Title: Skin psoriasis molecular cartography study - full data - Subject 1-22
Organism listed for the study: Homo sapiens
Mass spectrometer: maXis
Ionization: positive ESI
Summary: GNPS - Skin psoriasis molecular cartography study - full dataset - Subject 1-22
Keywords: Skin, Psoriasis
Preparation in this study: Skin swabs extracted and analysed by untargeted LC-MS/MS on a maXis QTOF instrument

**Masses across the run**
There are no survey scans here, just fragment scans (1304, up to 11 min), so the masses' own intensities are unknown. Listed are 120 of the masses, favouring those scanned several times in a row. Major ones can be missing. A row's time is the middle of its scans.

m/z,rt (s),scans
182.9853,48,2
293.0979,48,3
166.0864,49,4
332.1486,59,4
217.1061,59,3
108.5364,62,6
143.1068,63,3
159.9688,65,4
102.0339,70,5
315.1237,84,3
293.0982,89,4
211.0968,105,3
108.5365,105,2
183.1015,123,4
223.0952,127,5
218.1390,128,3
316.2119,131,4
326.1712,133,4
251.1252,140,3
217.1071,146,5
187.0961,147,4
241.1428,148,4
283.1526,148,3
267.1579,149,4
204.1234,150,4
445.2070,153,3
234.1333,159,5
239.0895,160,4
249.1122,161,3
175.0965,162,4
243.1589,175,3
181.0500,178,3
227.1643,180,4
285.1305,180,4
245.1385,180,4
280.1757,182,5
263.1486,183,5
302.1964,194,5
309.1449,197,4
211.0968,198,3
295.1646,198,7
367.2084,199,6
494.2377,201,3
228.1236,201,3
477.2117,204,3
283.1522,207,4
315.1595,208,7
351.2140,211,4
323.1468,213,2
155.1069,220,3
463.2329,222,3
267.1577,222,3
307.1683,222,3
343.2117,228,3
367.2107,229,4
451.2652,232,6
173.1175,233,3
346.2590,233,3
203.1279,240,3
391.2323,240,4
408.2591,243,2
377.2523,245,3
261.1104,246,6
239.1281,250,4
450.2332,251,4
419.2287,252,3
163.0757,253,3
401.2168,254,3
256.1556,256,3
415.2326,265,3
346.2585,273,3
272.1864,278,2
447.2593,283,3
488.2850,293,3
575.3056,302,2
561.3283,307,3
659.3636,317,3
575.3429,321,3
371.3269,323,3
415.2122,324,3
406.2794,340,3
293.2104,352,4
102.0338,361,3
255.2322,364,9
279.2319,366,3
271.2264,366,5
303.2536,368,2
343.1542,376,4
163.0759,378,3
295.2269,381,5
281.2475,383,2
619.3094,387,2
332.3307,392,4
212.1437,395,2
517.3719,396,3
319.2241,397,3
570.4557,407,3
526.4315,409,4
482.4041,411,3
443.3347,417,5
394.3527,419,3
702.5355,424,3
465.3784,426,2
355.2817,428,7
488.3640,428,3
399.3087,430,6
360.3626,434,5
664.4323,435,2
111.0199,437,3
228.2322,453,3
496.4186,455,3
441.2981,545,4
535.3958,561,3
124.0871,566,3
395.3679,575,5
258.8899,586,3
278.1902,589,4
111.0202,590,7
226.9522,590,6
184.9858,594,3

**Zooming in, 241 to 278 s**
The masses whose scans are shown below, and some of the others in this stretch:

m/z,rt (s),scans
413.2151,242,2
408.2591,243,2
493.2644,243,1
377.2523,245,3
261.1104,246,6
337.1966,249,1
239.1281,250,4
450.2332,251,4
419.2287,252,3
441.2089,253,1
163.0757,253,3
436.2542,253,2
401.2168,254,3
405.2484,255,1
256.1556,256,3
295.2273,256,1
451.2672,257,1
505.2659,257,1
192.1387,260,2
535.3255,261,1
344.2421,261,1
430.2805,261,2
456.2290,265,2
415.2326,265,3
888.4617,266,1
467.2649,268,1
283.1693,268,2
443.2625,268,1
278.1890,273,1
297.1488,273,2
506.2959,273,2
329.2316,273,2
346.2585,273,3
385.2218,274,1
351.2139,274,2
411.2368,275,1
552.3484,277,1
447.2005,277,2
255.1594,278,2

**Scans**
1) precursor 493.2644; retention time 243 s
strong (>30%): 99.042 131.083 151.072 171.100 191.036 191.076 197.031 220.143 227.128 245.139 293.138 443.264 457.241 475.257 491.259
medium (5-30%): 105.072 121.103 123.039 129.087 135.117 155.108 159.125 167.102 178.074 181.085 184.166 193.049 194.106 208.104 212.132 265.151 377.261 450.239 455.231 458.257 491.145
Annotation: Mass differences fit 2 H2O to 457.241. Low-mass fragments fit 135.117 C10H15+. Candidate ion formulas, none certain: C24H37N4O7+ 0.24.

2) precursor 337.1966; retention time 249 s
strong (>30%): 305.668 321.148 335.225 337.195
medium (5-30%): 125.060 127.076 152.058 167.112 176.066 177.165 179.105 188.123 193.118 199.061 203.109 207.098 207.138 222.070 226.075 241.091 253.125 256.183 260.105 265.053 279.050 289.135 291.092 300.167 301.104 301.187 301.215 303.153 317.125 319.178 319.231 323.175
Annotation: Low-mass fragments fit 127.076 C7H11O2+, 125.060 C7H9O2+.

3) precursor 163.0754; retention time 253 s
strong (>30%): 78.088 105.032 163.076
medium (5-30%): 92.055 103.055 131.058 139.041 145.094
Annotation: Ion formula C10H11O2+; adduct and structure open. May be an in-source fragment.

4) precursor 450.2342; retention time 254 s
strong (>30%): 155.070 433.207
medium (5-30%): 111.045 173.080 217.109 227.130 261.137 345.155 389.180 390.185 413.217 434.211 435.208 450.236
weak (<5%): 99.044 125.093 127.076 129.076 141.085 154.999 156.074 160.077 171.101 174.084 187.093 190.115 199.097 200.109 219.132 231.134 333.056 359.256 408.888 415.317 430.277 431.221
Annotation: Likely 1,4,7,14,17,20-hexaoxacyclohexacosane-8,13,21,26-tetrone, O=C1CCCCC(=O)OCCOCCOC(=O)CCCCC(=O)OCCOCCO1 (C20H32O10, [M+NH4]+). Estimated probability 0.71. Likely class: Carboxylic acids and derivatives.
Chance of each structure for C20H32O10 [M+NH4]+: 1,4,7,14,17,20-hexaoxacyclohexacosane-8,13,21,26-tetrone, O=C1CCCCC(=O)OCCOCCOC(=O)CCCCC(=O)OCCOCCO1 71%; other 29%
Peaks: 450.236: C20H36NO10+ precursor; 433.207: C20H33O10+ (NH3 lost); 389.180: C18H29O9+ (C2H7NO lost); 345.155: C16H25O8+; 217.109: C13H15NO2+•; 173.080: C8H13O4+; 155.070: C8H11O3+; 111.045: C6H7O2+

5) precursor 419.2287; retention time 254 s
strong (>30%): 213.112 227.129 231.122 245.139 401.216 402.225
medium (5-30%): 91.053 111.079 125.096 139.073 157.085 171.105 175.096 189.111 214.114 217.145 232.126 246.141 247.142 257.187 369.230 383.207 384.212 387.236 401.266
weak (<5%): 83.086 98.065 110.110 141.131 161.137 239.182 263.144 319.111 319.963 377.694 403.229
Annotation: Best ion formula, uncertain: C20H35O9+.
Peaks: 402.225: C20H34O8+•; 401.216: C20H33O8+ (H2O lost); 384.212: C20H32O7+•; 383.207: C20H31O7+ (2 H2O lost); 245.139: C12H21O5+; 231.122: C11H19O5+; 227.129: C12H19O4+; 217.145: C11H21O4+; 213.112: C11H17O4+; 189.111: C9H17O4+; 175.096: C8H15O4+; 157.085: C8H13O3+; 125.096: C8H13O+; 111.079: C7H11O+; 91.053: C7H7+; 83.086: C6H11+

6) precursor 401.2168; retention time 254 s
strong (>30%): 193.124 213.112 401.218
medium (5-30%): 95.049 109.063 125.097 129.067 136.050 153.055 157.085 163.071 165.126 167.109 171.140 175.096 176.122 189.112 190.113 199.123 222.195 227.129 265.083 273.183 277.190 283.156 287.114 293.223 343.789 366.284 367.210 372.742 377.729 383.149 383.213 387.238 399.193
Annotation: Best ion formula, uncertain: C20H33O8+. This scan alone may not settle the call. Much of the strong signal is not assigned to this ion.

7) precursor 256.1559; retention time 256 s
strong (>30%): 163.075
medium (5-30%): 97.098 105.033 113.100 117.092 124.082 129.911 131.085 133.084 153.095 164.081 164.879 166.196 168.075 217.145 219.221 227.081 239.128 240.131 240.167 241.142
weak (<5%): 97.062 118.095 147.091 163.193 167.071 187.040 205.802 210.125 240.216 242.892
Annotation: C13H22NO4+; most likely C13H18O4 as [M+NH4]+. No structure assigned. This scan alone may not settle the call. Estimated probability 0.80.
Peaks: 239.128: C13H19O4+ (NH3 lost); 217.145: C11H21O4+ (C2HN lost); 167.071: C9H11O3+ (C4H11NO lost); 163.075: C10H11O2+; 131.085: C10H11+; 117.092: C6H13O2+; 105.033: C7H5O+

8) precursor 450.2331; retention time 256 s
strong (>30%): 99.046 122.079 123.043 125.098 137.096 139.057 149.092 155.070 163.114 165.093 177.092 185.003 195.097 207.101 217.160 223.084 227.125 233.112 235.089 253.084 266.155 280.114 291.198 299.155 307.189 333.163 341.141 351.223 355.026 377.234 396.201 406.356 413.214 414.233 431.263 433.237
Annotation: Ion formula C20H36NO10+; adduct and structure open. This scan alone may not settle the call. Much of the strong signal is not assigned to this ion.

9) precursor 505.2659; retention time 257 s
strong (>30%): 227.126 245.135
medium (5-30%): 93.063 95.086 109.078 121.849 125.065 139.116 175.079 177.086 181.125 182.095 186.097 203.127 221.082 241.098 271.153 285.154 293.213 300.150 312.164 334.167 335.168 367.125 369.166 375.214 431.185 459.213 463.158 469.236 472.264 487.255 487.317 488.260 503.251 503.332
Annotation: Mass differences fit H2O to 487.255. Low-mass fragments fit 95.086 C7H11+.

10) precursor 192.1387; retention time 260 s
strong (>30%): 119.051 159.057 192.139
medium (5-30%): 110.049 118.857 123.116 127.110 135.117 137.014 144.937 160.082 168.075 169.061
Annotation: Ion formula C12H18NO+; adduct and structure open. This scan alone may not settle the call. Much of the strong signal is not assigned to this ion.

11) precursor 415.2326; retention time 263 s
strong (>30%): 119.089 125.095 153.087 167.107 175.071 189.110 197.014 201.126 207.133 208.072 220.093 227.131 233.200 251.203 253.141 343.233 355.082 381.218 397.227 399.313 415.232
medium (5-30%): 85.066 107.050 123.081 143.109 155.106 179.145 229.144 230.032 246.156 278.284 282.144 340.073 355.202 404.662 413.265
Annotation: Best ion formula, uncertain: C21H35O8+. This scan alone may not settle the call. Much of the strong signal is not assigned to this ion.

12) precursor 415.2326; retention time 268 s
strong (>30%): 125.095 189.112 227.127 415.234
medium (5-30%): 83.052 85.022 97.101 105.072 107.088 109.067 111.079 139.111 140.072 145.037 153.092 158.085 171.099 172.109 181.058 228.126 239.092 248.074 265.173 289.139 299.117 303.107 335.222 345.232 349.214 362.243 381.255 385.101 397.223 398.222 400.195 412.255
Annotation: Ion formula C21H35O8+; adduct and structure open. This scan alone may not settle the call.

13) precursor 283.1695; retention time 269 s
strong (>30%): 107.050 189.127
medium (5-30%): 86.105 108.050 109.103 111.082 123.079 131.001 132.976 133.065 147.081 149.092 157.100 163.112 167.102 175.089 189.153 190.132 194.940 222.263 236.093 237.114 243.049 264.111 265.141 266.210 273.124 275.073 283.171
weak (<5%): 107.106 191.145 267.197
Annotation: C19H23O2+; most likely C19H22O2 as [M+H]+. No structure assigned. Estimated probability 0.80.
Peaks: 283.171: C19H23O2+ precursor; 189.127: C13H17O+ (C6H6O lost); 163.112: C11H15O+; 157.100: C12H13+; 147.081: C10H11O+; 133.065: C9H9O+; 107.050: C7H7O+

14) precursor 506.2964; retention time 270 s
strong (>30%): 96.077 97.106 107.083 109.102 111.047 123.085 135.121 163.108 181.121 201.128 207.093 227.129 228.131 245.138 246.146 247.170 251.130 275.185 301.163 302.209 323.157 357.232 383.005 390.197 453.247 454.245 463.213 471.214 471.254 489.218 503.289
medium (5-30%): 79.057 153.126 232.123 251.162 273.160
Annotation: Best ion formula, uncertain: C24H44NO10+. This scan alone may not settle the call.

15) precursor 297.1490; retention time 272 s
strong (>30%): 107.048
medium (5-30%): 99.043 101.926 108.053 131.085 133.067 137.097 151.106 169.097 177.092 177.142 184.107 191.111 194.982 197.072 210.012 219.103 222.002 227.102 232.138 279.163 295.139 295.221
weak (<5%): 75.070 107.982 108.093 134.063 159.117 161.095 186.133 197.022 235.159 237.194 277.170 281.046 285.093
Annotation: C19H21O3+; most likely C19H20O3 as [M+H]+. No structure assigned. Estimated probability 0.82.
Chance of each structure for C19H20O3 [M+H]+: Platyphyllenone, O=C(C=CCCc1ccc(O)cc1)CCc1ccc(O)cc1 13%; other 87%
Peaks: 219.103: C13H15O3+ (C6H6 lost); 177.092: C11H13O2+; 159.117: C12H15+; 131.085: C10H11+; 107.048: C7H7O+; 99.043: C5H7O2+

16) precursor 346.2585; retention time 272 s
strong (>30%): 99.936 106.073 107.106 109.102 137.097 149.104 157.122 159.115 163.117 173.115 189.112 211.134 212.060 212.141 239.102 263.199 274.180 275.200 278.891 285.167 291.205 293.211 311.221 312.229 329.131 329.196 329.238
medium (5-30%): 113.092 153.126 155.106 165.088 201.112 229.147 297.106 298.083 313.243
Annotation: Best ion formula, uncertain: C18H36NO5+. Much of the strong signal is not assigned to this ion.

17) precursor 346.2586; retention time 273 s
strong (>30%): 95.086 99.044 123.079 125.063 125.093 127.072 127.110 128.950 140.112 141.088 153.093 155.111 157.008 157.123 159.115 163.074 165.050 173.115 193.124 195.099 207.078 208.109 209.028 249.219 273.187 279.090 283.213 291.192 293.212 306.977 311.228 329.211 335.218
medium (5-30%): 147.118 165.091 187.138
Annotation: Best ion formula, uncertain: C18H36NO5+. This scan alone may not settle the call. Much of the strong signal is not assigned to this ion.

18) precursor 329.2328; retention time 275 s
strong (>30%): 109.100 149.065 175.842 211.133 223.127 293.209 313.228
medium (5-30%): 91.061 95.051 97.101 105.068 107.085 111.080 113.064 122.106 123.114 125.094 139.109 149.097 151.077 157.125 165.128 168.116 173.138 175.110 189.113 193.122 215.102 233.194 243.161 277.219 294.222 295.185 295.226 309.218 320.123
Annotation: Best ion formula, uncertain: C18H33O5+. Much of the strong signal is not assigned to this ion.

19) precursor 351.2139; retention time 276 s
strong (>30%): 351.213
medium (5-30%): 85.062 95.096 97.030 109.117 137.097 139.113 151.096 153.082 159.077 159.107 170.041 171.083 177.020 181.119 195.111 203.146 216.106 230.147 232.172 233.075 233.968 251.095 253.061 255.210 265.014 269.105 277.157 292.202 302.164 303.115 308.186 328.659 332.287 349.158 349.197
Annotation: Best ion formula, uncertain: C20H31O5+. This scan alone may not settle the call. Much of the strong signal is not assigned to this ion.

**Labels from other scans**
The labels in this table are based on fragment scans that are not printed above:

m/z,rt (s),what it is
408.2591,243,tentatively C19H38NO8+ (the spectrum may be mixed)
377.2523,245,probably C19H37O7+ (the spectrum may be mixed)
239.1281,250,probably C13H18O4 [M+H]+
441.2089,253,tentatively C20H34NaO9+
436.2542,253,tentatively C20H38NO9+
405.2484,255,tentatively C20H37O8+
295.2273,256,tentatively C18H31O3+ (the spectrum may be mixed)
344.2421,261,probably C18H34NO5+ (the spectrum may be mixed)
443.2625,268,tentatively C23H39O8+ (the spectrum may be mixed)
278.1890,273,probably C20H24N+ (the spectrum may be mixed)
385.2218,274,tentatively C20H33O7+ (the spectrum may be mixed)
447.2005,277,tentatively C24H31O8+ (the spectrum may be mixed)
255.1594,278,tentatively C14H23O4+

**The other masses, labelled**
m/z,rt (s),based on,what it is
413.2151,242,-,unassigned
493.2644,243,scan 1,unassigned
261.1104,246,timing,probably [M+Na]+ of the molecule that gives 239.1281 (C13H18O4)
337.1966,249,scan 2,unassigned
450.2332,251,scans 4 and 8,"likely 1,4,7,14,17,20-hexaoxacyclohexacosane-8,13,21,26-tetrone, C20H32O10 [M+NH4]+, usually a lab contaminant"
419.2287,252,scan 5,tentatively C20H35O9+
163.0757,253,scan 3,probably C10H11O2+
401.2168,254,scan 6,tentatively C20H33O8+ (the spectrum may be mixed)
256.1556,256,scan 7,probably C13H18O4 [M+NH4]+
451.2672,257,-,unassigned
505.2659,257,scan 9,unassigned
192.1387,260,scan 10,probably C12H18NO+ (the spectrum may be mixed)
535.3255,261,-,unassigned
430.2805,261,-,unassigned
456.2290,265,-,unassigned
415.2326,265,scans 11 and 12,tentatively C21H35O8+ (the spectrum may be mixed)
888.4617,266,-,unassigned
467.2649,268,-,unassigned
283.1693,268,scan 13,probably C19H22O2 [M+H]+
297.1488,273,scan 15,probably C19H20O3 [M+H]+
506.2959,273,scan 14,tentatively C24H44NO10+
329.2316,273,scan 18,tentatively C18H33O5+ (the spectrum may be mixed)
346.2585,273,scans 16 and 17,tentatively C18H36NO5+ (the spectrum may be mixed)
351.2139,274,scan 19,tentatively C20H31O5+ (the spectrum may be mixed)
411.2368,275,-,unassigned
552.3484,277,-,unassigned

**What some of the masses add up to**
- At 250 s, 2 masses probably come from one molecule, C13H18O4: 239.1281 [M+H]+ and 261.1104 [M+Na]+.